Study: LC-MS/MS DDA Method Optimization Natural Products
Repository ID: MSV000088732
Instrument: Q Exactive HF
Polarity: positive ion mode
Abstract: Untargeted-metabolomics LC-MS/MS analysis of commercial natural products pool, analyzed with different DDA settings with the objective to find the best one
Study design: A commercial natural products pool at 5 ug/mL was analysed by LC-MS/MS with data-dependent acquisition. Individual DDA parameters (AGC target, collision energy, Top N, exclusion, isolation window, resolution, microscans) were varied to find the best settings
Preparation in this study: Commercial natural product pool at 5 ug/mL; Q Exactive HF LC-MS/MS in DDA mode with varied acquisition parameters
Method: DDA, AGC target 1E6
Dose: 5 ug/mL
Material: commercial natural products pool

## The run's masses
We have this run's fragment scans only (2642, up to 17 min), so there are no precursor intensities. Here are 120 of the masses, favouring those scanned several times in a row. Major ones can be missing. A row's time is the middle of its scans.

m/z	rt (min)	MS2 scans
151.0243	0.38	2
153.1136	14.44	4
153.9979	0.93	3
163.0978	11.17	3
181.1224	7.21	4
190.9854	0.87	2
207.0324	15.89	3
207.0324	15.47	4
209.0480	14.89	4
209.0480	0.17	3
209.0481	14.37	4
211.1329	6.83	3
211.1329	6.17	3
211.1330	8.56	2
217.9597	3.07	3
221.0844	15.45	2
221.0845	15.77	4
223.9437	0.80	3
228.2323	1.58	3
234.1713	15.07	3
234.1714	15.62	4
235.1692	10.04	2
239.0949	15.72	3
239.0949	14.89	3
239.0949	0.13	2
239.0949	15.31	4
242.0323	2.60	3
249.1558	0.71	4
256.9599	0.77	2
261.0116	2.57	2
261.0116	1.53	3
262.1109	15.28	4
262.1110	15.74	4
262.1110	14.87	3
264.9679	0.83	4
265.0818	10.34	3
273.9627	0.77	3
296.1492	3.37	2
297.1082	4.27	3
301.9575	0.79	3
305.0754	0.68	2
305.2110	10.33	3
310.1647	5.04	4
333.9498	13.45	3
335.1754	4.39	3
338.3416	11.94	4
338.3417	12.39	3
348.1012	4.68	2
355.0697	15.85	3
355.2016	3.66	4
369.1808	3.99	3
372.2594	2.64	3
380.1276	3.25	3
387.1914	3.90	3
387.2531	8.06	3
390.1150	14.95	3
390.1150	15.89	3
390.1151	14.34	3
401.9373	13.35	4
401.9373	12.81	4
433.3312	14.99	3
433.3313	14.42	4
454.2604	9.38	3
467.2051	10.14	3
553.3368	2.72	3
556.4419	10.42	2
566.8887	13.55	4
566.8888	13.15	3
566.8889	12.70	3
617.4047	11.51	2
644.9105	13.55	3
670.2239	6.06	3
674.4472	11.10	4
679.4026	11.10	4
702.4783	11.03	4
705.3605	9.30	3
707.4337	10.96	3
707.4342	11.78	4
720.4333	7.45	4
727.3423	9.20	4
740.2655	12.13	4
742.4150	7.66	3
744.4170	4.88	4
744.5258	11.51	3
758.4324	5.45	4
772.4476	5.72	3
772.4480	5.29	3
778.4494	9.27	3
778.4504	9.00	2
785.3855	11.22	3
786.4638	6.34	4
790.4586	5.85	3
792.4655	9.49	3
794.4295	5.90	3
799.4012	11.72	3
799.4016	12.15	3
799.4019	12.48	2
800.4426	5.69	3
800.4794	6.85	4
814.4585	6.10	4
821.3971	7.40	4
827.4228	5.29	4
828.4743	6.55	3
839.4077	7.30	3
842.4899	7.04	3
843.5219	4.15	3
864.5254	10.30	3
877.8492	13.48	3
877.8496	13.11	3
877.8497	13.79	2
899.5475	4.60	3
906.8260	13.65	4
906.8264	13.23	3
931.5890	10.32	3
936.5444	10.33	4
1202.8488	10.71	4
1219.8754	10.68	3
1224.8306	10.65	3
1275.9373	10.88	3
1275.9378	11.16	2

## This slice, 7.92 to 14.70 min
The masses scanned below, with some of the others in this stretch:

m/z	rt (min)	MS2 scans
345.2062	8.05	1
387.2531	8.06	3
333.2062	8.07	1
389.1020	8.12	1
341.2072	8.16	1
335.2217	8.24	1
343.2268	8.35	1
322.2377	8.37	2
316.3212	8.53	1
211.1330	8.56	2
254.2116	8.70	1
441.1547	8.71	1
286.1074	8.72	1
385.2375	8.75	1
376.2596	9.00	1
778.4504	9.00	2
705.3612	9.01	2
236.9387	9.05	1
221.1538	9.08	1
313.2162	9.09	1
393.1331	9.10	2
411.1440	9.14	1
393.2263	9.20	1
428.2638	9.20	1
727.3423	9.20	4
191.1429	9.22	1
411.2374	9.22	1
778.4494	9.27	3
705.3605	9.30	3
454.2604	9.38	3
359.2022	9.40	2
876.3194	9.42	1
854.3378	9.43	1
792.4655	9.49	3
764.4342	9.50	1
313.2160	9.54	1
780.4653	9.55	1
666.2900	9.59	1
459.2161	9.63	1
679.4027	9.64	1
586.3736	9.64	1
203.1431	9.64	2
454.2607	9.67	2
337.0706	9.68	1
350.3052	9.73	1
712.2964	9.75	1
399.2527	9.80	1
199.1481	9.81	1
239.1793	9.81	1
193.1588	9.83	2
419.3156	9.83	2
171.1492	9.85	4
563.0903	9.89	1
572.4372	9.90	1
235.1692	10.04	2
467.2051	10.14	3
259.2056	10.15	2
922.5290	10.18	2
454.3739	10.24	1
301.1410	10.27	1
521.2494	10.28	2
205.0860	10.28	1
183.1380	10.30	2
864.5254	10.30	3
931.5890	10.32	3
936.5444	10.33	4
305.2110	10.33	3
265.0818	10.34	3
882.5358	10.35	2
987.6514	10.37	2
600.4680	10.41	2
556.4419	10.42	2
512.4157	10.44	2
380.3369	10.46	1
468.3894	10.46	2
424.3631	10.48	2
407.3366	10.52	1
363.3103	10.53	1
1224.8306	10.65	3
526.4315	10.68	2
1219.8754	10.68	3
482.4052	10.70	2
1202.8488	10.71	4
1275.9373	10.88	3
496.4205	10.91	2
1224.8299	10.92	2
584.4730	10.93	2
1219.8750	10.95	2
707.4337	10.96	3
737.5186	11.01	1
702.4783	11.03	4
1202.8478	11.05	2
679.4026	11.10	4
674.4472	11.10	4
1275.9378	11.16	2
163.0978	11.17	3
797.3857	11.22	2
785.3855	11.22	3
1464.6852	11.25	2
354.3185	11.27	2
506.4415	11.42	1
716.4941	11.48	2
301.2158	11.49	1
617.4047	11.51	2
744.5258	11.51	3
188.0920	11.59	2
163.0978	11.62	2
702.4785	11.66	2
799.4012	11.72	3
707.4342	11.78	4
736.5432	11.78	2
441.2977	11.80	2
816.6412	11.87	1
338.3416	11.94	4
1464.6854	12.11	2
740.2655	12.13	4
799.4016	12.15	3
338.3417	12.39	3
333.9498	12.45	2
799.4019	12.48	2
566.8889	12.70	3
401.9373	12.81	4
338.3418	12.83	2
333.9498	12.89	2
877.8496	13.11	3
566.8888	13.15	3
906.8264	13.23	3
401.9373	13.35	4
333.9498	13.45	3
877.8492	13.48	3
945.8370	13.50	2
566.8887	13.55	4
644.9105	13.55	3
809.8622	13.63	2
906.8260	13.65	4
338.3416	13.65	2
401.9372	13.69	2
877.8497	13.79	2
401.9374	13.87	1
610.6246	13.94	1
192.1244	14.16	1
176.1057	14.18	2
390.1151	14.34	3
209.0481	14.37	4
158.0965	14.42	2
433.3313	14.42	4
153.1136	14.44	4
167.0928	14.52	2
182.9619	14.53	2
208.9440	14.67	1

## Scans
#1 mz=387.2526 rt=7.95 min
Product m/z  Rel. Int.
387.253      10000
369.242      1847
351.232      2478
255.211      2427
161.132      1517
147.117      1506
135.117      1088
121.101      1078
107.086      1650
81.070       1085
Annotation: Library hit: Bufalin; C24H34O4; [M+H]+; C12CCC3C(CCC4(C)C(c5ccc(=O)oc5)CCC34O)C1(C)CCC(O)C2. (Lipids and lipid-like molecules / Steroids and steroid derivatives).
Peaks: 387.253 = precursor; 369.242 = C24H33O3+ (H2O lost); 351.232 = C24H31O2+ (2 H2O lost); 255.211 = C19H27+; 161.132 = C12H17+; 147.117 = C11H15+; 135.117 = C10H15+; 121.101 = C9H13+; 107.086 = C8H11+; 81.070 = C6H9+

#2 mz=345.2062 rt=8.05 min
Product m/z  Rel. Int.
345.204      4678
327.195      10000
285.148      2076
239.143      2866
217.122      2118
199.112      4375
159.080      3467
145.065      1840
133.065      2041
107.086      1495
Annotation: Ion formula C21H29O4+; adduct and structure open. Confidence 1.00.
Peaks: 345.204 = precursor; 327.195 = C21H27O3+ (H2O lost); 285.148 = C18H21O3+ (C3H8O lost); 239.143 = C17H19O+; 217.122 = C14H17O2+; 199.112 = C14H15O+; 159.080 = C11H11O+; 145.065 = C10H9O+; 133.065 = C9H9O+; 107.086 = C8H11+

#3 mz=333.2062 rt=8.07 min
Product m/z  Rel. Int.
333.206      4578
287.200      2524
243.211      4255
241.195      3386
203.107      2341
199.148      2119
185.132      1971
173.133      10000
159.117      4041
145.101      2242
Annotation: Ion C20H29O4+, likely [M+H]+ of C20H28O4; structure open. Confidence 0.87.
Peaks: 333.206 = precursor; 243.211 = C18H27+ (C2H2O4 lost); 241.195 = C18H25+ (C2H4O4 lost); 203.107 = C13H15O2+; 199.148 = C15H19+; 185.132 = C14H17+; 173.133 = C13H17+; 159.117 = C12H15+; 145.101 = C11H13+
Possible structures for C20H28O4 [M+H]+ (probability): Gibberellin A12, C=C1CC23CC1CCC2C1(C)CCCC(C)(C(=O)O)C1C3C(=O)O, p=0.11; not listed, p=0.89

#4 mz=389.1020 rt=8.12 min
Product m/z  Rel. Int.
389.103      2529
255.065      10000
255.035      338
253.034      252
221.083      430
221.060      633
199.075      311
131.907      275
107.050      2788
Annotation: Ion C23H17O6+, likely [M+H]+ of C23H16O6; structure open. Confidence 0.98. Class: Isoflavonoids.
Peaks: 389.103 = precursor; 255.065 = C15H11O4+; 221.060 = C15H9O2+; 107.050 = C7H7O+

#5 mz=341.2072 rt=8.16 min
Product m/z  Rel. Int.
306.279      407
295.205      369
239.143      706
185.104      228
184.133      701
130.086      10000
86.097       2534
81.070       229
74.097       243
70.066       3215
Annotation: Ion C17H29N2O5+, likely [M+H]+ of C17H28N2O5; structure open. Confidence 0.97. Class: Carboxylic acids and derivatives.
Peaks: 184.133 = C10H18NO2+; 130.086 = C6H12NO2+; 86.097 = C5H12N+; 70.066 = C4H8N+

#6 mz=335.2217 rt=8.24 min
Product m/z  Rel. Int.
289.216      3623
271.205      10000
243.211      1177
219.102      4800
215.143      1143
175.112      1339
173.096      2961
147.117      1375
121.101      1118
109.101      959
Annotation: Ion C20H31O4+, likely [M+H]+ of C20H30O4; structure open. Confidence 0.87.
Peaks: 289.216 = C19H29O2+ (CH2O2 lost); 271.205 = C19H27O+ (CH2O2 + H2O lost); 243.211 = C18H27+ (C2H4O4 lost); 219.102 = C13H15O3+; 215.143 = C15H19O+; 175.112 = C12H15O+; 173.096 = C12H13O+; 147.117 = C11H15+; 121.101 = C9H13+; 109.101 = C8H13+

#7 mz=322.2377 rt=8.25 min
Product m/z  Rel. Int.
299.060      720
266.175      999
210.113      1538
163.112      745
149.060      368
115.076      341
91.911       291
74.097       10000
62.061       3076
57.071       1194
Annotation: Ion C19H32NO3+, likely [M+H]+ of C19H31NO3; structure open. Confidence 0.93.
Peaks: 266.175 = C15H24NO3+ (C4H8 lost); 210.113 = C11H16NO3+; 163.112 = C11H15O+; 74.097 = C4H12N+; 62.061 = C2H8NO+; 57.071 = C4H9+
Possible structures for C19H31NO3 [M+H]+ (probability): CC(C)(C)c1cc(CCC(=O)NCCO)cc(C(C)(C)C)c1O, p=0.38; CC(C)(C)c1cc(CCC(=O)OCCN)cc(C(C)(C)C)c1O (in silico), p=0.08; not listed, p=0.54

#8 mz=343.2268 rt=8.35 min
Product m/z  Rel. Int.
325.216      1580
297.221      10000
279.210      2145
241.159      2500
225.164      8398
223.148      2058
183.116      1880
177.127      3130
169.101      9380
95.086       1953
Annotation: Ion formula C22H31O3+; adduct and structure open. Confidence 1.00.
Peaks: 325.216 = C22H29O2+ (H2O lost); 297.221 = C21H29O+ (CH2O2 lost); 279.210 = C21H27+ (CH2O2 + H2O lost); 241.159 = C17H21O+; 225.164 = C17H21+; 223.148 = C17H19+; 183.116 = C14H15+; 177.127 = C12H17O+; 169.101 = C13H13+; 95.086 = C7H11+

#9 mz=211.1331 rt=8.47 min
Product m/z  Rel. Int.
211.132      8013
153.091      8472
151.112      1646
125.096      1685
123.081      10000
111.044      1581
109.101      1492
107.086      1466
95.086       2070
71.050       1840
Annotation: Ion formula C12H19O3+; adduct and structure open. Confidence 1.00.
Peaks: 211.132 = precursor; 153.091 = C9H13O2+ (C3H6O lost); 151.112 = C10H15O+ (C2H4O2 lost); 125.096 = C8H13O+ (C4H6O2 lost); 123.081 = C8H11O+ (C4H8O2 lost); 111.044 = C6H7O2+; 109.101 = C8H13+; 107.086 = C8H11+; 95.086 = C7H11+; 71.050 = C4H7O+

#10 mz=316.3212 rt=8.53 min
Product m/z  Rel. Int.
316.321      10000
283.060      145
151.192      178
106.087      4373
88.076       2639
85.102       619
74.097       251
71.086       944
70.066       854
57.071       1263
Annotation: Ion formula C19H42NO2+; adduct and structure open. Confidence 1.00.
Peaks: 316.321 = precursor; 85.102 = C6H13+; 71.086 = C5H11+; 57.071 = C4H9+

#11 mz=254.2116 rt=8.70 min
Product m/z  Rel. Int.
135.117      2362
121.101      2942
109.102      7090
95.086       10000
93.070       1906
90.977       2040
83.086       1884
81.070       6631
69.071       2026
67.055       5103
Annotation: Ion formula C15H28NO2+; adduct and structure open. Confidence 1.00.
Peaks: 135.117 = C10H15+; 121.101 = C9H13+; 109.102 = C8H13+; 95.086 = C7H11+; 93.070 = C7H9+; 83.086 = C6H11+; 81.070 = C6H9+; 69.071 = C5H9+; 67.055 = C5H7+

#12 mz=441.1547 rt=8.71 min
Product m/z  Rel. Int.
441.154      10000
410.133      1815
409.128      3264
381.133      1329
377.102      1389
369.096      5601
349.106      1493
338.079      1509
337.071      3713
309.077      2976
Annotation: Ion formula C24H25O8+; adduct and structure open. Confidence 0.97.
Peaks: 441.154 = precursor; 409.128 = C23H21O7+ (CH4O lost); 381.133 = C22H21O6+ (C2H4O2 lost); 377.102 = C22H17O6+; 369.096 = C20H17O7+ (C4H8O lost); 349.106 = C21H17O5+ (C3H8O3 lost); 338.079 = C19H14O6+•; 337.071 = C19H13O6+; 309.077 = C18H13O5+

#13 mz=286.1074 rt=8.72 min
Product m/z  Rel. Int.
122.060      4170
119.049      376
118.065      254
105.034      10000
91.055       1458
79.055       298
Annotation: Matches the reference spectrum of N-Benzoyl-(2R,3S)-3-phenylisoserine. Formula C16H15NO4, ion [M+H]+, structure O=C(NC(c1ccccc1)C(O)C(=O)O)c1ccccc1. Class: Benzenoids / Benzene and substituted derivatives.
Peaks: 122.060 = C7H8NO+ (piece *NC(=O)c1ccccc1); 119.049 = C8H7O+; 118.065 = C8H8N+; 105.034 = C7H5O+ benzoyl; 91.055 = C7H7+ benzyl/tropylium; 79.055 = C6H7+ (piece *c1ccccc1)

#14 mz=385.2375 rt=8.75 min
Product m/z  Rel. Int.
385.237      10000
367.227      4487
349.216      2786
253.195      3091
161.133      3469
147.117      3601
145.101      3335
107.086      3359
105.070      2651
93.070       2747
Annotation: Ion C24H33O4+, likely [M+H]+ of C24H32O4; structure open. Confidence 0.94. Class: Steroids and steroid derivatives.
Peaks: 385.237 = precursor; 367.227 = C24H31O3+ (H2O lost); 349.216 = C24H29O2+ (2 H2O lost); 253.195 = C19H25+; 161.133 = C12H17+; 147.117 = C11H15+; 145.101 = C11H13+; 107.086 = C8H11+; 105.070 = C8H9+; 93.070 = C7H9+
Possible structures (probability): Resibufogenin, CC12CCC(O)CC1CCC1C2CCC2(C)C(c3ccc(=O)oc3)CC3OC312 as [M+H]+, p=0.28; CC12CCC(O)CC1CCC1C2CCC2(C)C(C34C=CC(=O)OC3O4)CCC12O as [M+H-H2O]+, p=0.06; CC12CCC(O)CC1CCC1C2CCC2(C)C(O)(c3ccc(=O)oc3)CCC12O as [M+H-H2O]+, p=0.06; CC1CC2C(CCC3CC(O)CCC32C)C23OC2CC(c2ccc(=O)oc2)C13 as [M+H]+, p=0.04; not listed, p=0.56

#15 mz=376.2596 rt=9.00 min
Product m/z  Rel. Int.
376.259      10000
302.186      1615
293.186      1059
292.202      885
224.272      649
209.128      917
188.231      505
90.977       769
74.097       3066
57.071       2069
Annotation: Ion C21H34N3O3+, likely [M+H]+ of C21H33N3O3; structure open. Confidence 0.91. Class: Benzene and substituted derivatives.
Peaks: 376.259 = precursor; 302.186 = C17H24N3O2+ (C4H10O lost); 293.186 = C16H25N2O3+ (C5H9N lost); 292.202 = C16H26N3O2+ (C5H8O lost); 209.128 = C11H17N2O2+; 74.097 = C4H12N+; 57.071 = C4H9+
Possible structures for C21H33N3O3 [M+H]+ (probability): CC(C)(C)C(=O)Nc1cc(NC(=O)C(C)(C)C)cc(NC(=O)C(C)(C)C)c1, p=0.51; N-[3,5-bis(2-methylbutanoylamino)phenyl]-2-methylbutanamide, CCC(C)C(=O)Nc1cc(NC(=O)C(C)CC)cc(NC(=O)C(C)CC)c1, p=0.09; not listed, p=0.40

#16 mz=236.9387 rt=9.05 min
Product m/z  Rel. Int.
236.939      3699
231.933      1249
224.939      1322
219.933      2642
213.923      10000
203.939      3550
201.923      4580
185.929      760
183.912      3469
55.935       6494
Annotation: Reads as inorganic or metal-containing ion. Confidence 0.80.

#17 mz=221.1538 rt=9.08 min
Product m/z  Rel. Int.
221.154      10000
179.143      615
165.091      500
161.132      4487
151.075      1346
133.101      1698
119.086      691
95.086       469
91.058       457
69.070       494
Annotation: Ion formula C14H21O2+; adduct and structure open. Confidence 0.99.
Peaks: 221.154 = precursor; 179.143 = C12H19O+ (C2H2O lost); 165.091 = C10H13O2+ (C4H8 lost); 161.132 = C12H17+ (C2H4O2 lost); 151.075 = C9H11O2+ (C5H10 lost); 133.101 = C10H13+ (C4H8O2 lost); 119.086 = C9H11+; 95.086 = C7H11+; 69.070 = C5H9+

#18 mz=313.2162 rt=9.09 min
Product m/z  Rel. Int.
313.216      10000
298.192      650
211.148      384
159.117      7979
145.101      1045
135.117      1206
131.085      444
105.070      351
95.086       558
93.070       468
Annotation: Ion formula C21H29O2+; adduct and structure open. Confidence 1.00.
Peaks: 313.216 = precursor; 211.148 = C16H19+; 159.117 = C12H15+; 145.101 = C11H13+; 135.117 = C10H15+; 131.085 = C10H11+; 105.070 = C8H9+; 95.086 = C7H11+; 93.070 = C7H9+

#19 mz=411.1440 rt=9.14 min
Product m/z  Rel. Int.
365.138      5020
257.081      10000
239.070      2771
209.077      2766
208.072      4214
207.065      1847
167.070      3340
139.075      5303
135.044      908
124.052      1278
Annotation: Ion C23H23O7+, likely [M+H]+ of C23H22O7; structure open. Confidence 0.99.
Peaks: 365.138 = C22H21O5+ (CH2O2 lost); 257.081 = C15H13O4+; 239.070 = C15H11O3+; 207.065 = C11H11O4+; 167.070 = C9H11O3+; 139.075 = C8H11O2+; 135.044 = C8H7O2+; 124.052 = C7H8O2+•
Possible structures for C23H22O7 [M+H]+ (probability): Tephrosin, COc1cc2c(cc1OC)C1(O)C(=O)c3ccc4c(c3OC1CO2)C=CC(C)(C)O4, p=0.28; alpha-Toxicarol, COc1cc2c(cc1OC)C1C(=O)c3c(O)cc4c(c3OC1CO2)C=CC(C)(C)O4, p=0.12; [IIN-based: Match], C=C(C)C1Cc2c(ccc3c2OC2COc4cc(OC)c(OC)cc4C2(O)C3=O)O1, p=0.09; COc1cc2c(cc1OC)C1C(=O)c3ccc4c(c3OC1C(O)O2)C=CC(C)(C)O4, p=0.08; Sarcolobine, COc1cc2c(cc1OC)C1(O)C(=O)c3ccc4c(c3OC1CO2)C1C(O4)C1(C)C, p=0.07; not listed, p=0.36

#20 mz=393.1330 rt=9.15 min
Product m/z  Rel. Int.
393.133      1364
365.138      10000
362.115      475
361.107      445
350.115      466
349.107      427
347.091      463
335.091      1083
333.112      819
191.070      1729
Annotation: Elutes with scan 19, and together they fit one molecule, C23H22O7, as [M+H]+ there and [M+H-H2O]+ here. Neutral formula C23H22O7 ([M+H-H2O]+); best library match Tephrosin, SMILES COc1cc2c(cc1OC)C1(O)C(=O)c3ccc4c(c3OC1CO2)C=CC(C)(C)O4. Alternative with the same formula: Sarcolobine (COc1cc2c(cc1OC)C1(O)C(=O)c3ccc4c(c3OC1CO2)C1C(O4)C1(C)C). Belongs to Phenylpropanoids and polyketides > Isoflavonoids.
Peaks: 393.133 = precursor; 365.138 = C22H21O5+ (CO lost); 361.107 = C22H17O5+ (CH4O lost); 349.107 = C21H17O5+ (C2H4O lost); 335.091 = C20H15O5+ (C3H6O lost); 333.112 = C21H17O4+ (C2H4O2 lost); 191.070 = C11H11O3+

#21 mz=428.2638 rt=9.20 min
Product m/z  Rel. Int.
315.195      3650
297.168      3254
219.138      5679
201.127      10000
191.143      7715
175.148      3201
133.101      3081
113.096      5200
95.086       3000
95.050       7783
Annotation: [M+NH4]+, C22H34O7, C=CC1(C)CC(=O)C2(O)C(C)(O1)C(OC(C)=O)C(O)C1C(C)(C)CCC(O)C12C, Forskolin [level 2]. Belongs to Prenol lipids.
Peaks: 315.195 = C20H27O3+; 219.138 = C14H19O2+; 201.127 = C14H17O+; 191.143 = C13H19O+; 175.148 = C13H19+; 133.101 = C10H13+; 113.096 = C7H13O+; 95.086 = C7H11+; 95.050 = C6H7O+

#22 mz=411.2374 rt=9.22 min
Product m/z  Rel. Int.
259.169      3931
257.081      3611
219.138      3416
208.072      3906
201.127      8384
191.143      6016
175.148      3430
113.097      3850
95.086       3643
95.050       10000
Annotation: Elutes with scan 21, and together they fit one molecule, C22H34O7, as [M+NH4]+ there and [M+H]+ here. [M+H]+ of C22H34O7. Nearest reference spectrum Forskolin, O1C(C)(C=C)CC(=O)C2(O)C1(C)C(OC(C)=O)C(O)C1C(C)(C)CCC(O)C12C; the fit is partial, so an isomer is as likely. Belongs to Lipids and lipid-like molecules / Prenol lipids.
Peaks: 259.169 = C17H23O2+; 219.138 = C14H19O2+; 201.127 = C14H17O+; 191.143 = C13H19O+; 175.148 = C13H19+; 113.097 = C7H13O+; 95.086 = C7H11+; 95.050 = C6H7O+

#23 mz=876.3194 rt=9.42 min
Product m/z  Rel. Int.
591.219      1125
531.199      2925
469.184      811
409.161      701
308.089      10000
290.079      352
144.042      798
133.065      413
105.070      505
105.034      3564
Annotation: Tentatively Paclitaxel, CC(=O)OC1C(=O)C2(C)C(O)CC3OCC3(OC(C)=O)C2C(OC(=O)c2ccccc2)C2(O)CC(OC(=O)C(O)C(NC(=O)c3ccccc3)c3ccccc3)C(C)=C1C2(C)C (C47H51NO14, [M+Na]+). Confidence 0.56. Class: Prenol lipids.
Peaks: 591.219 = C31H36NaO10+; 531.199 = C29H32NaO8+; 469.184 = C24H30NaO8+; 409.161 = C22H26NaO6+; 308.089 = C16H15NNaO4+; 144.042 = C7H7NNaO+; 133.065 = C9H9O+; 105.070 = C8H9+; 105.034 = C7H5O+
Possible structures for C47H51NO14 [M+Na]+ (probability): Paclitaxel, CC(=O)OC1C(=O)C2(C)C(O)CC3OCC3(OC(C)=O)C2C(OC(=O)c2ccccc2)C2(O)CC(OC(=O)C(O)C(NC(=O)c3ccccc3)c3ccccc3)C(C)=C1C2(C)C, p=0.56; CC(=O)OC1C(=O)C2(C)C(O)CC3OCC3(OC(=O)c3ccccc3)C2C(OC(C)=O)C2(O)CC(OC(=O)C(O)C(NC(=O)c3ccccc3)c3ccccc3)C(C)=C1C2(C)C, p=0.05; CC(=O)OC1C(=O)C2(C)C(O)CC(OC(C)=O)C3(CO3)C2C(OC(=O)c2ccccc2)C2(O)CC(OC(=O)C(O)C(NC(=O)c3ccccc3)c3ccccc3)C(C)=C1C2(C)C, p=0.04; not listed, p=0.35

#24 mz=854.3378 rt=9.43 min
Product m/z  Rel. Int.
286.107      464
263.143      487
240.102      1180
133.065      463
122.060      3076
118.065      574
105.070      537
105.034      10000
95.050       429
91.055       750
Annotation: Elutes with scan 23, and the two masses fit one molecule, C47H51NO14, as [M+Na]+ there and [M+H]+ here. Tentatively Paclitaxel, CC(=O)OC1C(=O)C2(C)C(O)CC3OCC3(OC(C)=O)C2C(OC(=O)c2ccccc2)C2(O)CC(OC(=O)C(O)C(NC(=O)c3ccccc3)c3ccccc3)C(C)=C1C2(C)C (C47H51NO14, [M+H]+). Confidence 0.53. Class: Prenol lipids.
Peaks: 286.107 = C16H16NO4+; 263.143 = C19H19O+; 240.102 = C15H14NO2+; 133.065 = C9H9O+; 122.060 = C7H8NO+; 118.065 = C8H8N+; 105.070 = C8H9+; 105.034 = C7H5O+; 95.050 = C6H7O+; 91.055 = C7H7+
Possible structures for C47H51NO14 [M+H]+ (probability): Paclitaxel, CC(=O)OC1C(=O)C2(C)C(O)CC3OCC3(OC(C)=O)C2C(OC(=O)c2ccccc2)C2(O)CC(OC(=O)C(O)C(NC(=O)c3ccccc3)c3ccccc3)C(C)=C1C2(C)C, p=0.53; CC(=O)OC1C(=O)C2(C)C(O)CC3OCC3(OC(=O)c3ccccc3)C2C(OC(C)=O)C2(O)CC(OC(=O)C(O)C(NC(=O)c3ccccc3)c3ccccc3)C(C)=C1C2(C)C, p=0.05; not listed, p=0.42

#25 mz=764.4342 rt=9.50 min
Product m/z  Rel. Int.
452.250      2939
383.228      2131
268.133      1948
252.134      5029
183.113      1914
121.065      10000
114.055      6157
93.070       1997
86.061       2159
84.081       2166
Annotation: Ion formula probably C40H58N7O8+. Confidence 0.56.
Peaks: 452.250 = C21H34N5O6+; 268.133 = C17H18NO2+; 252.134 = C12H18N3O3+; 183.113 = C9H15N2O2+; 121.065 = C8H9O+; 114.055 = C5H8NO2+; 93.070 = C7H9+; 86.061 = C4H8NO+; 84.081 = C5H10N+

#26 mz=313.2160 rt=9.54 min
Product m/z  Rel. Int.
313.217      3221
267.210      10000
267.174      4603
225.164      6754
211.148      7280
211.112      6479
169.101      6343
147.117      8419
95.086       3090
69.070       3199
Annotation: Ion formula C21H29O2+; adduct and structure open. Confidence 1.00. Class: Prenol lipids.
Peaks: 313.217 = precursor; 267.174 = C19H23O+ (C2H6O lost); 225.164 = C17H21+ (C4H8O2 lost); 211.148 = C16H19+; 211.112 = C15H15O+; 169.101 = C13H13+; 147.117 = C11H15+; 95.086 = C7H11+; 69.070 = C5H9+

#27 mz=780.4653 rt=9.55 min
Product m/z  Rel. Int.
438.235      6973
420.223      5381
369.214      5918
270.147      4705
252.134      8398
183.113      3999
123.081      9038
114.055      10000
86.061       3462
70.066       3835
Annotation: Low-mass fragments fit 123.081 C8H11O+, 114.055 C5H8NO2+, 86.061 C4H8NO+, 70.066 C4H8N+. Formula: undetermined. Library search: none.

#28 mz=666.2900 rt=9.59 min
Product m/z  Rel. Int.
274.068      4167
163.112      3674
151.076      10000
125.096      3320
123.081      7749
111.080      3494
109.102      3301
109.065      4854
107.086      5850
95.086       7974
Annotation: Ion formula probably C36H44NO11+. Confidence 0.83.
Peaks: 274.068 = C11H14O8+•; 163.112 = C11H15O+; 151.076 = C9H11O2+; 125.096 = C8H13O+; 123.081 = C8H11O+; 111.080 = C7H11O+; 109.102 = C8H13+; 109.065 = C7H9O+; 107.086 = C8H11+; 95.086 = C7H11+

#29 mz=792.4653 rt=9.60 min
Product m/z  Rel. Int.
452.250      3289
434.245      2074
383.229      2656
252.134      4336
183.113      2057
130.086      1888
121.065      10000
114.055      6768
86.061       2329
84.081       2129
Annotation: Low-mass fragments fit 130.086 C6H12NO2+, 121.065 C8H9O+, 114.055 C5H8NO2+, 86.061 C4H8NO+, 84.081 C5H10N+. Formula: undetermined. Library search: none.

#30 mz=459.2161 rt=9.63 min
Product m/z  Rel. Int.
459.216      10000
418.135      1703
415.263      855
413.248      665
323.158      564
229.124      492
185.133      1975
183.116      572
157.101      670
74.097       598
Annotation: Low-mass fragments fit 157.101 C12H13+, 74.097 C4H12N+. Formula: undetermined. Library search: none.

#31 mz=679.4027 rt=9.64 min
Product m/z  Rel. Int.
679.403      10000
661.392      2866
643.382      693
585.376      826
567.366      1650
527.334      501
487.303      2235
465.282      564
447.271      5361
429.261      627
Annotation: Tentatively Monensin B, COC(C(C)C(=O)O)C(C)C1OC2(CCC(C)(C3CCC(C)(C4OC(C5OC(O)(CO)C(C)CC5C)CC4C)O3)O2)CC(O)C1C or a related isomer (C35H60O11, [M+Na]+). Confidence 0.52. Class: Fatty Acyls.
Peaks: 679.403 = precursor; 661.392 = C35H58NaO10+ (H2O lost); 585.376 = C33H54NaO7+ (C2H6O4 lost); 527.334 = C30H48NaO6+; 487.303 = C27H44NaO6+; 465.282 = C24H42NaO7+; 447.271 = C24H40NaO6+; 429.261 = C24H38NaO5+
Possible structures for C35H60O11 [M+Na]+ (probability): Monensin B, COC(C(C)C(=O)O)C(C)C1OC2(CCC(C)(C3CCC(C)(C4OC(C5OC(O)(CO)C(C)CC5C)CC4C)O3)O2)CC(O)C1C, p=0.21; not listed, p=0.79

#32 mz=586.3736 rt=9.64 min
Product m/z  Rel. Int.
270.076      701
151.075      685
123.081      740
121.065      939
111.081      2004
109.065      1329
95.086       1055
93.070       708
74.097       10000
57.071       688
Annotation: Ion formula probably C34H52NO7+. This spectrum alone may not be enough to confirm it. Confidence 0.50.
Peaks: 270.076 = C15H12NO4+; 151.075 = C9H11O2+; 123.081 = C8H11O+; 121.065 = C8H9O+; 111.081 = C7H11O+; 109.065 = C7H9O+; 95.086 = C7H11+; 93.070 = C7H9+; 74.097 = C4H12N+; 57.071 = C4H9+

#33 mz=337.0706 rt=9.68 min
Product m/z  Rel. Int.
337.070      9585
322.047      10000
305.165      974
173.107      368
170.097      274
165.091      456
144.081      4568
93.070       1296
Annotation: Low-mass fragments fit 144.081 C10H10N+, 93.070 C7H9+. Formula: undetermined. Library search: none.

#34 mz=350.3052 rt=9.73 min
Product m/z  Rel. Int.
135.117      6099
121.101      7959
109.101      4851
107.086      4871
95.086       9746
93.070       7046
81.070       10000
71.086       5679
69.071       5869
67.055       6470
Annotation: Ion formula C22H40NO2+; adduct and structure open. Confidence 1.00.
Peaks: 135.117 = C10H15+; 121.101 = C9H13+; 109.101 = C8H13+; 107.086 = C8H11+; 95.086 = C7H11+; 93.070 = C7H9+; 81.070 = C6H9+; 71.086 = C5H11+; 69.071 = C5H9+; 67.055 = C5H7+

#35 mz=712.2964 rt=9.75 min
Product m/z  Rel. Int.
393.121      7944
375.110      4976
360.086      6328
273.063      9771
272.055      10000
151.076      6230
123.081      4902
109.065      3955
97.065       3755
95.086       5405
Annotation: Tentatively Rifamycin R, COC1C=COC2(C)Oc3c(C)c(O)c4c(c3C2=O)C(=O)C=C(NC(=O)C(CO)=CC=CC(C)C(O)C(C)C(O)C(C)C(OC(C)=O)C1C)C4=O or a related isomer (C37H45NO13, [M+H]+). Confidence 0.52.
Peaks: 393.121 = C22H19NO6+•; 375.110 = C22H17NO5+•; 360.086 = C21H14NO5+; 273.063 = C14H11NO5+•; 272.055 = C14H10NO5+; 151.076 = C9H11O2+; 123.081 = C8H11O+; 109.065 = C7H9O+; 97.065 = C6H9O+; 95.086 = C7H11+

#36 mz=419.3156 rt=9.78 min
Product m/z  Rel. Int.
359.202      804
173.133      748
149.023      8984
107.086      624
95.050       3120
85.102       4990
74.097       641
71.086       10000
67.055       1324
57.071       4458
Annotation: Tentatively Diisononyl phthalate, CC(C)CCCCCCOC(=O)c1ccccc1C(=O)OCCCCCCC(C)C or a related isomer (C26H42O4, [M+H]+). Confidence 0.60. Class: Benzene and substituted derivatives.
Peaks: 173.133 = C13H17+; 149.023 = C8H5O3+; 107.086 = C8H11+; 95.050 = C6H7O+; 85.102 = C6H13+; 71.086 = C5H11+; 67.055 = C5H7+; 57.071 = C4H9+

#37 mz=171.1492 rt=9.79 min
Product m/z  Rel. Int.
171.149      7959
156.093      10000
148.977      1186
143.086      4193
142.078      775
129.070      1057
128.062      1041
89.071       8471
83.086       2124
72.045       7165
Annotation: Ion C9H19N2O+, likely [M+H]+ of C9H18N2O; structure open. Confidence 0.89.
Peaks: 171.149 = precursor; 89.071 = C3H9N2O+ (C6H10 lost); 83.086 = C6H11+ (C3H8N2O lost); 72.045 = C3H6NO+ (C6H13N lost)
Possible structures for C9H18N2O [M+H]+ (probability): 3-Cyclohexyl-1,1-dimethylurea, CN(C)C(=O)NC1CCCCC1, p=0.31; not listed, p=0.69

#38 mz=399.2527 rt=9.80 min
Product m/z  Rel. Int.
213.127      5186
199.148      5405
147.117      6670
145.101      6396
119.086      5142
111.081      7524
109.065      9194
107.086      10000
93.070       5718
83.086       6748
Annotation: Ion formula C25H35O4+; adduct and structure open. Confidence 0.99.
Peaks: 213.127 = C15H17O+; 199.148 = C15H19+; 147.117 = C11H15+; 145.101 = C11H13+; 119.086 = C9H11+; 111.081 = C7H11O+; 109.065 = C7H9O+; 107.086 = C8H11+; 93.070 = C7H9+; 83.086 = C6H11+

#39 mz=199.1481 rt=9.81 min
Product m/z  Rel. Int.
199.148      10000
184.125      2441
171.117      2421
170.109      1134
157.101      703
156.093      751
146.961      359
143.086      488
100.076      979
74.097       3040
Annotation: Ion formula C15H19+; adduct and structure open. This scan alone may not settle the call. Confidence 0.98.
Peaks: 199.148 = precursor; 184.125 = C14H16+•; 171.117 = C13H15+ (C2H4 lost); 170.109 = C13H14+•; 157.101 = C12H13+ (C3H6 lost); 156.093 = C12H12+•; 143.086 = C11H11+ (C4H8 lost)

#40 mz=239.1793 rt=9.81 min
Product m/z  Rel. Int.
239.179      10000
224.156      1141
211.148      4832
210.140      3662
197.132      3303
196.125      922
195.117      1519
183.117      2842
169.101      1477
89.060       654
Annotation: Ion formula probably C18H23+. Confidence 0.77.
Peaks: 239.179 = precursor; 224.156 = C17H20+•; 211.148 = C16H19+ (C2H4 lost); 210.140 = C16H18+•; 197.132 = C15H17+ (C3H6 lost); 196.125 = C15H16+•; 195.117 = C15H15+ (C3H8 lost); 183.117 = C14H15+ (C4H8 lost); 169.101 = C13H13+ (C5H10 lost)

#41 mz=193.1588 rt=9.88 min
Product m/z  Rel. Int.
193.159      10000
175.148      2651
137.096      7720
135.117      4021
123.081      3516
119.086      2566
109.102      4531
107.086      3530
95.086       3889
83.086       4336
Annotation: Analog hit: 12-Hydroxy lauric acid | O=C(O)CCCCCCCCCCCO | [M+H-2H2O]+ | delta +12.0000 | +C. (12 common, 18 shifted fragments) Ion formula C13H21O+. The link is tentative.
Peaks: 193.159 = precursor; 175.148 = C13H19+ (H2O lost); 137.096 = C9H13O+ (C4H8 lost); 135.117 = C10H15+ (C3H6O lost); 123.081 = C8H11O+ (C5H10 lost); 119.086 = C9H11+ (C4H10O lost); 109.102 = C8H13+ (C5H8O lost); 107.086 = C8H11+ (C5H10O lost); 95.086 = C7H11+ (C6H10O lost); 83.086 = C6H11+

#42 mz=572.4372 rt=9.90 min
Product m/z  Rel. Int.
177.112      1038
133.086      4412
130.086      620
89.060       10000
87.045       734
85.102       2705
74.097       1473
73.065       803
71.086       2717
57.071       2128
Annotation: Ion formula C28H62NO10+; adduct and structure open. Confidence 1.00. Class: Organooxygen compounds.
Peaks: 177.112 = C8H17O4+; 133.086 = C6H13O3+; 89.060 = C4H9O2+; 87.045 = C4H7O2+; 85.102 = C6H13+; 73.065 = C4H9O+; 71.086 = C5H11+; 57.071 = C4H9+

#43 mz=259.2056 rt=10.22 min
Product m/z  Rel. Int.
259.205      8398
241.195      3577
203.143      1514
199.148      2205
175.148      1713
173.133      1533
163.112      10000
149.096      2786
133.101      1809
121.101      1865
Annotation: Ion formula C18H27O+; adduct and structure open. Confidence 1.00.
Peaks: 259.205 = precursor; 241.195 = C18H25+ (H2O lost); 203.143 = C14H19O+ (C4H8 lost); 199.148 = C15H19+ (C3H8O lost); 175.148 = C13H19+ (C5H8O lost); 173.133 = C13H17+ (C5H10O lost); 163.112 = C11H15O+ (C7H12 lost); 149.096 = C10H13O+; 133.101 = C10H13+; 121.101 = C9H13+

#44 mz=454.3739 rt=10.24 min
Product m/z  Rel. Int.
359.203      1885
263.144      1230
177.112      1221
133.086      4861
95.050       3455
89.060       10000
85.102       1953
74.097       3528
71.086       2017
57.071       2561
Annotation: Ion formula C23H52NO7+; adduct and structure open. Confidence 1.00. Class: Organooxygen compounds.
Peaks: 177.112 = C8H17O4+; 133.086 = C6H13O3+; 95.050 = C6H7O+; 89.060 = C4H9O2+; 85.102 = C6H13+; 71.086 = C5H11+; 57.071 = C4H9+

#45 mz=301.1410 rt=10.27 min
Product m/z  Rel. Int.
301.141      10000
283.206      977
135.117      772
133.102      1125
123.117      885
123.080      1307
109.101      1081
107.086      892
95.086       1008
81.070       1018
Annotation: Ion C16H22NaO4+, likely [M+Na]+ of C16H22O4; structure open. Confidence 0.92.
Peaks: 301.141 = precursor; 135.117 = C10H15+; 133.102 = C10H13+; 123.117 = C9H15+; 123.080 = C8H11O+; 109.101 = C8H13+; 107.086 = C8H11+; 95.086 = C7H11+; 81.070 = C6H9+

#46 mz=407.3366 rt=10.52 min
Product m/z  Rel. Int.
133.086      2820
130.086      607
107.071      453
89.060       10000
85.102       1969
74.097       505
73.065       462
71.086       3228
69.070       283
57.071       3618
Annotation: [M+H]+, C22H46O6, CCCCCCCCCCCCOCCOCCOCCOCCOCCO, Laureth-5 [level 2] The spectrum does not place double bonds or branches. Compound class: Organooxygen compounds.
Peaks: 85.102 = C6H13+; 73.065 = C4H9O+; 71.086 = C5H11+; 69.070 = C5H9+; 57.071 = C4H9+

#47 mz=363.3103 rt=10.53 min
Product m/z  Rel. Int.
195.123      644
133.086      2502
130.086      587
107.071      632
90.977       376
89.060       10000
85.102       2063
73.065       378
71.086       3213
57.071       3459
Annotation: Neutral formula C20H42O5 ([M+H]+); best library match 3,6,9,12-Tetraoxatetracosan-1-ol, SMILES CCCCCCCCCCCCOCCOCCOCCOCCO. Branching and double-bond position are not determined by this spectrum.
Peaks: 195.123 = C8H19O5+; 107.071 = C4H11O3+; 85.102 = C6H13+; 73.065 = C4H9O+; 71.086 = C5H11+; 57.071 = C4H9+

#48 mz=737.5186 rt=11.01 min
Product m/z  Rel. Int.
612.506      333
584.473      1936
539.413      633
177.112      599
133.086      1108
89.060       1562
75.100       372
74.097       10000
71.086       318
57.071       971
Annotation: Low-mass fragments fit 133.086 C6H13O3+, 89.060 C4H9O2+, 74.097 C4H12N+. Formula: undetermined. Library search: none.

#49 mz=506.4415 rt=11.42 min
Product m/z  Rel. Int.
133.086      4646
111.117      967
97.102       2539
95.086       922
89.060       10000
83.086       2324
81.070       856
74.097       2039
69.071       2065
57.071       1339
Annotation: Ion formula C28H60NO6+; adduct and structure open. Confidence 1.00. Class: Organooxygen compounds.
Peaks: 111.117 = C8H15+; 97.102 = C7H13+; 95.086 = C7H11+; 83.086 = C6H11+; 81.070 = C6H9+; 69.071 = C5H9+; 57.071 = C4H9+

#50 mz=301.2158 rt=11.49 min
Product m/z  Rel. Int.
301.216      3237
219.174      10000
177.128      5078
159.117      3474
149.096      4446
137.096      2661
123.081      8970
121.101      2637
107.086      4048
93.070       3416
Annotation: Ion formula C20H29O2+; adduct and structure open. Confidence 0.99.
Peaks: 301.216 = precursor; 219.174 = C15H23O+ (C5H6O lost); 177.128 = C12H17O+; 159.117 = C12H15+; 149.096 = C10H13O+; 137.096 = C9H13O+; 123.081 = C8H11O+; 121.101 = C9H13+; 107.086 = C8H11+; 93.070 = C7H9+

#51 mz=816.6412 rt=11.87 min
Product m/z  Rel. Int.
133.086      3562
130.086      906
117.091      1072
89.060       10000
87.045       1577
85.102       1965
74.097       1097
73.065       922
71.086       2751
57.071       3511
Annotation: Ion C42H90NO13+, likely [M+NH4]+ of C42H86O13; structure open. Confidence 0.96. Class: Organooxygen compounds.
Peaks: 133.086 = C6H13O3+; 117.091 = C6H13O2+; 89.060 = C4H9O2+; 87.045 = C4H7O2+; 85.102 = C6H13+; 73.065 = C4H9O+; 71.086 = C5H11+; 57.071 = C4H9+
Possible structures for C42H86O13 [M+NH4]+ (probability): CCCCCCCCCCCCCCCCCCOCCOCCOCCOCCOCCOCCOCCOCCOCCOCCOCCOCCO, p=0.49; not listed, p=0.51

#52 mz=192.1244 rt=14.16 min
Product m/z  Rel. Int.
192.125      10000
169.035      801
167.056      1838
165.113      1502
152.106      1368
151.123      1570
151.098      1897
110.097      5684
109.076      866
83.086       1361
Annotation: Ion formula C9H14N5+; adduct and structure open. Confidence 1.00.
Peaks: 192.125 = precursor; 165.113 = C8H13N4+ (HCN lost); 152.106 = C7H12N4+•; 151.098 = C7H11N4+ (C2H3N lost); 110.097 = C7H12N+ (C2H2N4 lost); 109.076 = C6H9N2+ (C3H5N3 lost); 83.086 = C6H11+

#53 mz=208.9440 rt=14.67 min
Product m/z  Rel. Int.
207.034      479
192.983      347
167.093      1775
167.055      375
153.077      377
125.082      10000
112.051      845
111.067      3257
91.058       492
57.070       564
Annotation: Formula: undetermined. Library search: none.

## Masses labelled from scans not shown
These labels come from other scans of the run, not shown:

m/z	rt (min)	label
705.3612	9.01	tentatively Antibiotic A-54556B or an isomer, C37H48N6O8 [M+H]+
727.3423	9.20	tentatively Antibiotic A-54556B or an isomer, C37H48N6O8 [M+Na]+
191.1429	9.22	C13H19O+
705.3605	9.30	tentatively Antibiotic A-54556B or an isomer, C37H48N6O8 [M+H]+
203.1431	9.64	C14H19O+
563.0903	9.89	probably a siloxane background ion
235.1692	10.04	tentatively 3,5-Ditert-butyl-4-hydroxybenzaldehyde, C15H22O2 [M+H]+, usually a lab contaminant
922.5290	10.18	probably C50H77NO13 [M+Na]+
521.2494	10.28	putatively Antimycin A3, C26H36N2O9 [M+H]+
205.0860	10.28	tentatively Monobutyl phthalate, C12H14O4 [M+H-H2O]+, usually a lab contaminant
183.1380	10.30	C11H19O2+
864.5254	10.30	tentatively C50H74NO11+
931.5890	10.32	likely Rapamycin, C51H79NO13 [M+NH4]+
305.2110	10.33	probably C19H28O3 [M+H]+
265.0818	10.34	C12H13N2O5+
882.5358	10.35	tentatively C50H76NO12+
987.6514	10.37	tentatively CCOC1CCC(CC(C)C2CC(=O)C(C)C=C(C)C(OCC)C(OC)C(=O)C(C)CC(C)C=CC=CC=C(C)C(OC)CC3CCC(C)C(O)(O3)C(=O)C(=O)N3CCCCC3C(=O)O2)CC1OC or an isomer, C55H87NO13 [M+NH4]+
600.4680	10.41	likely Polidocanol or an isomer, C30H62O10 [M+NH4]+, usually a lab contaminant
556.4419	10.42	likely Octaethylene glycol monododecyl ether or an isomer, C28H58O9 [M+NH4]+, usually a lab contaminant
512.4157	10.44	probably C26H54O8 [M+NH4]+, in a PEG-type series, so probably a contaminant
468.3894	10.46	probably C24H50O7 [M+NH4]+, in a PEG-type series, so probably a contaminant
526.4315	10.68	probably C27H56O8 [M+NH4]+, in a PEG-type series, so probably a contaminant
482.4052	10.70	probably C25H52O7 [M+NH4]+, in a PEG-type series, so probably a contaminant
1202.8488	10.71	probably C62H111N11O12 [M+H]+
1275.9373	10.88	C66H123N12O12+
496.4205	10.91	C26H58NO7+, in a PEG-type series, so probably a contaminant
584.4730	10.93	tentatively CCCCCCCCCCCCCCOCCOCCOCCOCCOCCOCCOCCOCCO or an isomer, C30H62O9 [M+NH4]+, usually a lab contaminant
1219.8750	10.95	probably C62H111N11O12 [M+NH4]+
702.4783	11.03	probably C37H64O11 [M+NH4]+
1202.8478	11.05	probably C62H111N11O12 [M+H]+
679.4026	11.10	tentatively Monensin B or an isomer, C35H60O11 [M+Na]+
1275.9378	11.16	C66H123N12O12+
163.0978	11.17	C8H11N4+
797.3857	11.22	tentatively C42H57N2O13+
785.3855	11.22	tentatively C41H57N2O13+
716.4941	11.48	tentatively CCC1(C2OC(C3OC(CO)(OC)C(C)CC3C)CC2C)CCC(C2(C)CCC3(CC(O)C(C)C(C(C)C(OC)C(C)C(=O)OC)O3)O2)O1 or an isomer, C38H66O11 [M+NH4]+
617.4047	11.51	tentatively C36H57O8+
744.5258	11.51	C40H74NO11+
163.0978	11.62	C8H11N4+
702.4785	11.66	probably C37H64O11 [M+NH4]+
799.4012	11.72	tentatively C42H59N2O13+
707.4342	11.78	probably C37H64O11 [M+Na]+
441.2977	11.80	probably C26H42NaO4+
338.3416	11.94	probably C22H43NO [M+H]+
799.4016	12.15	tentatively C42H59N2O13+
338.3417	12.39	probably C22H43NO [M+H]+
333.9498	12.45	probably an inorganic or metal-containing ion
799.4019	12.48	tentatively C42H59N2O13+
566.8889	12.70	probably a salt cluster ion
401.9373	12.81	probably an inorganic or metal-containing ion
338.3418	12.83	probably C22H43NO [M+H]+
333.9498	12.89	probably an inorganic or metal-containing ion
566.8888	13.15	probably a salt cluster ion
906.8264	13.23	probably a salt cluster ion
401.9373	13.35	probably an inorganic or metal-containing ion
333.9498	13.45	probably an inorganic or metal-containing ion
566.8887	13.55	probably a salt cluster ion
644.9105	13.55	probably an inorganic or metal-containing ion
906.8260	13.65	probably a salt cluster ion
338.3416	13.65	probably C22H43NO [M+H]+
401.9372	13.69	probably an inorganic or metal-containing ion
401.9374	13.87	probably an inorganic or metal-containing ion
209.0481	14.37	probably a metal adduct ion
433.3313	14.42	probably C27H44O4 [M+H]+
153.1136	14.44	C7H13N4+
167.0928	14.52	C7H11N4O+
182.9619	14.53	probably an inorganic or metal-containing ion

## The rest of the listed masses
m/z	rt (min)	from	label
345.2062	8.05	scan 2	C21H29O4+
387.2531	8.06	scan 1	putatively Bufalin, C24H34O4 [M+H]+
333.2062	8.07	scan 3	probably C20H28O4 [M+H]+
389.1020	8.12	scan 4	probably C23H16O6 [M+H]+
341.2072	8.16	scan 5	probably C17H28N2O5 [M+H]+
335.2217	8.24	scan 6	probably C20H30O4 [M+H]+
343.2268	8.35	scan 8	C22H31O3+
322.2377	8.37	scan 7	probably C19H31NO3 [M+H]+
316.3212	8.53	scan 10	C19H42NO2+
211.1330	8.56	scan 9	C12H19O3+
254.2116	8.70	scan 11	C15H28NO2+
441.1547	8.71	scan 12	C24H25O8+
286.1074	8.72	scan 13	putatively N-Benzoyl-(2R,3S)-3-phenylisoserine, C16H15NO4 [M+H]+
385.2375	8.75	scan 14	probably C24H32O4 [M+H]+
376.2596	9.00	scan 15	probably C21H33N3O3 [M+H]+
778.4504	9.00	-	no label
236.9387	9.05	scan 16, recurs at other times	probably an inorganic or metal-containing ion (perhaps background, or a peak's tail)
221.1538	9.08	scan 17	C14H21O2+
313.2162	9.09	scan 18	C21H29O2+
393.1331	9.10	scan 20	putatively Tephrosin or an isomer, C23H22O7 [M+H-H2O]+
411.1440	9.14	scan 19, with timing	probably [M+H]+ of the molecule that gives 393.1331 (putatively Tephrosin or an isomer)
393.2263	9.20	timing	probably [M+H-H2O]+ of the molecule that gives 428.2638 (putatively Forskolin)
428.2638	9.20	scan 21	putatively Forskolin, C22H34O7 [M+NH4]+
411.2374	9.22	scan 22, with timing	probably [M+H]+ of the molecule that gives 428.2638 (putatively Forskolin)
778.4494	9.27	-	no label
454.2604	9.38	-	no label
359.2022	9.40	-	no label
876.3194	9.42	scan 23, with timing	probably [M+Na]+ of the molecule that gives 854.3378 (tentatively Paclitaxel)
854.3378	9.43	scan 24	tentatively Paclitaxel, C47H51NO14 [M+H]+
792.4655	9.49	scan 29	no label
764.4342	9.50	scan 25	tentatively C40H58N7O8+
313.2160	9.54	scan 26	C21H29O2+
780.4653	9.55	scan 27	no label
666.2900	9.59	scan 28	tentatively C36H44NO11+
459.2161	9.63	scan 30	no label
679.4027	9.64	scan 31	tentatively Monensin B or an isomer, C35H60O11 [M+Na]+
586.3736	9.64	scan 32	tentatively C34H52NO7+
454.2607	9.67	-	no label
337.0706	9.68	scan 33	no label
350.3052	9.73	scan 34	C22H40NO2+
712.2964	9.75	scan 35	tentatively Rifamycin R or an isomer, C37H45NO13 [M+H]+
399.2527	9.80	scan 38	C25H35O4+
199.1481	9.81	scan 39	probably C15H19+
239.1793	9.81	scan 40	tentatively C18H23+
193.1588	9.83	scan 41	C13H21O+
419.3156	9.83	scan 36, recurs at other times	tentatively Diisononyl phthalate or an isomer, C26H42O4 [M+H]+, usually a lab contaminant (perhaps background, or a peak's tail)
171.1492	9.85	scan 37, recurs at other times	probably C9H18N2O [M+H]+ (perhaps background, or a peak's tail)
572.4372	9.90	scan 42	C28H62NO10+
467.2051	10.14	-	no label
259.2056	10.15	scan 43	C18H27O+
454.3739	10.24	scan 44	C23H52NO7+
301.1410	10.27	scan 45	probably C16H22O4 [M+Na]+
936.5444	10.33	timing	probably [M+Na]+ of the molecule that gives 931.5890 (likely Rapamycin)
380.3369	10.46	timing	probably [M+NH4]+ of the molecule that gives 363.3103 (putatively 3,6,9,12-Tetraoxatetracosan-1-ol or an isomer), usually a lab contaminant
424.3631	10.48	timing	probably [M+NH4]+ of the molecule that gives 407.3366 (putatively Laureth-5 or an isomer), usually a lab contaminant
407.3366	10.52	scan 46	putatively Laureth-5 or an isomer, C22H46O6 [M+H]+, usually a lab contaminant
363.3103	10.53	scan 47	putatively 3,6,9,12-Tetraoxatetracosan-1-ol or an isomer, C20H42O5 [M+H]+, usually a lab contaminant
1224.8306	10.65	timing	probably [M+Na]+ of the molecule that gives 1202.8488 (C62H111N11O12)
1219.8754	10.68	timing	probably [M+NH4]+ of the molecule that gives 1202.8488 (C62H111N11O12)
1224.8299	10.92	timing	probably [M+Na]+ of the molecule that gives 1219.8750 (C62H111N11O12)
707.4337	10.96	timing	probably [M+Na]+ of the molecule that gives 702.4783 (C37H64O11)
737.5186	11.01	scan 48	no label
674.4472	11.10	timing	probably [M+NH4]+ of the molecule that gives 679.4026 (tentatively Monensin B or an isomer)
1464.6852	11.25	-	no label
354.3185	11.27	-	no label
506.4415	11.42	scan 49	C28H60NO6+
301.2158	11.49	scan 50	C20H29O2+
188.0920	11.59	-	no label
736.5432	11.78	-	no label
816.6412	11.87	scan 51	probably C42H86O13 [M+NH4]+
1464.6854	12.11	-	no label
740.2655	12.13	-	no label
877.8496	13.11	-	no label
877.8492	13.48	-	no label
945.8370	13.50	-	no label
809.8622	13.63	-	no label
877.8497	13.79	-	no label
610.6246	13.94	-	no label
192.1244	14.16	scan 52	C9H14N5+
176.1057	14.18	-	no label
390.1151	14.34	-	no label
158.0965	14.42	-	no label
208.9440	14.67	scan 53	no label

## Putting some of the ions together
- At 9.10 min, 2 masses probably come from one molecule, putatively Tephrosin or an isomer (C23H22O7): 393.1331 [M+H-H2O]+ and 411.1440 [M+H]+.
- At 9.20 min, 3 masses probably come from one molecule, putatively Forskolin (C22H34O7): 428.2638 [M+NH4]+, 411.2374 [M+H]+ and 393.2263 [M+H-H2O]+.
- At 9.43 min, 2 masses probably come from one molecule, tentatively Paclitaxel (C47H51NO14): 854.3378 [M+H]+ and 876.3194 [M+Na]+.
- At 10.32 min, 2 masses probably come from one molecule, likely Rapamycin (C51H79NO13): 931.5890 [M+NH4]+ and 936.5444 [M+Na]+.
- At 10.52 min, 2 masses probably come from one molecule, putatively Laureth-5 or an isomer (C22H46O6), usually a lab contaminant: 407.3366 [M+H]+ and 424.3631 [M+NH4]+.
- At 10.53 min, 2 masses probably come from one molecule, putatively 3,6,9,12-Tetraoxatetracosan-1-ol or an isomer (C20H42O5), usually a lab contaminant: 363.3103 [M+H]+ and 380.3369 [M+NH4]+.
- At 10.71 min, 3 masses probably come from one molecule, C62H111N11O12: 1202.8488 [M+H]+, 1224.8306 [M+Na]+ and 1219.8754 [M+NH4]+.
- At 10.95 min, 2 masses probably come from one molecule, C62H111N11O12: 1219.8750 [M+NH4]+ and 1224.8299 [M+Na]+.
- At 11.03 min, 2 masses probably come from one molecule, C37H64O11: 702.4783 [M+NH4]+ and 707.4337 [M+Na]+.
- At 11.10 min, 2 masses probably come from one molecule, tentatively Monensin B or an isomer (C35H60O11): 679.4026 [M+Na]+ and 674.4472 [M+NH4]+.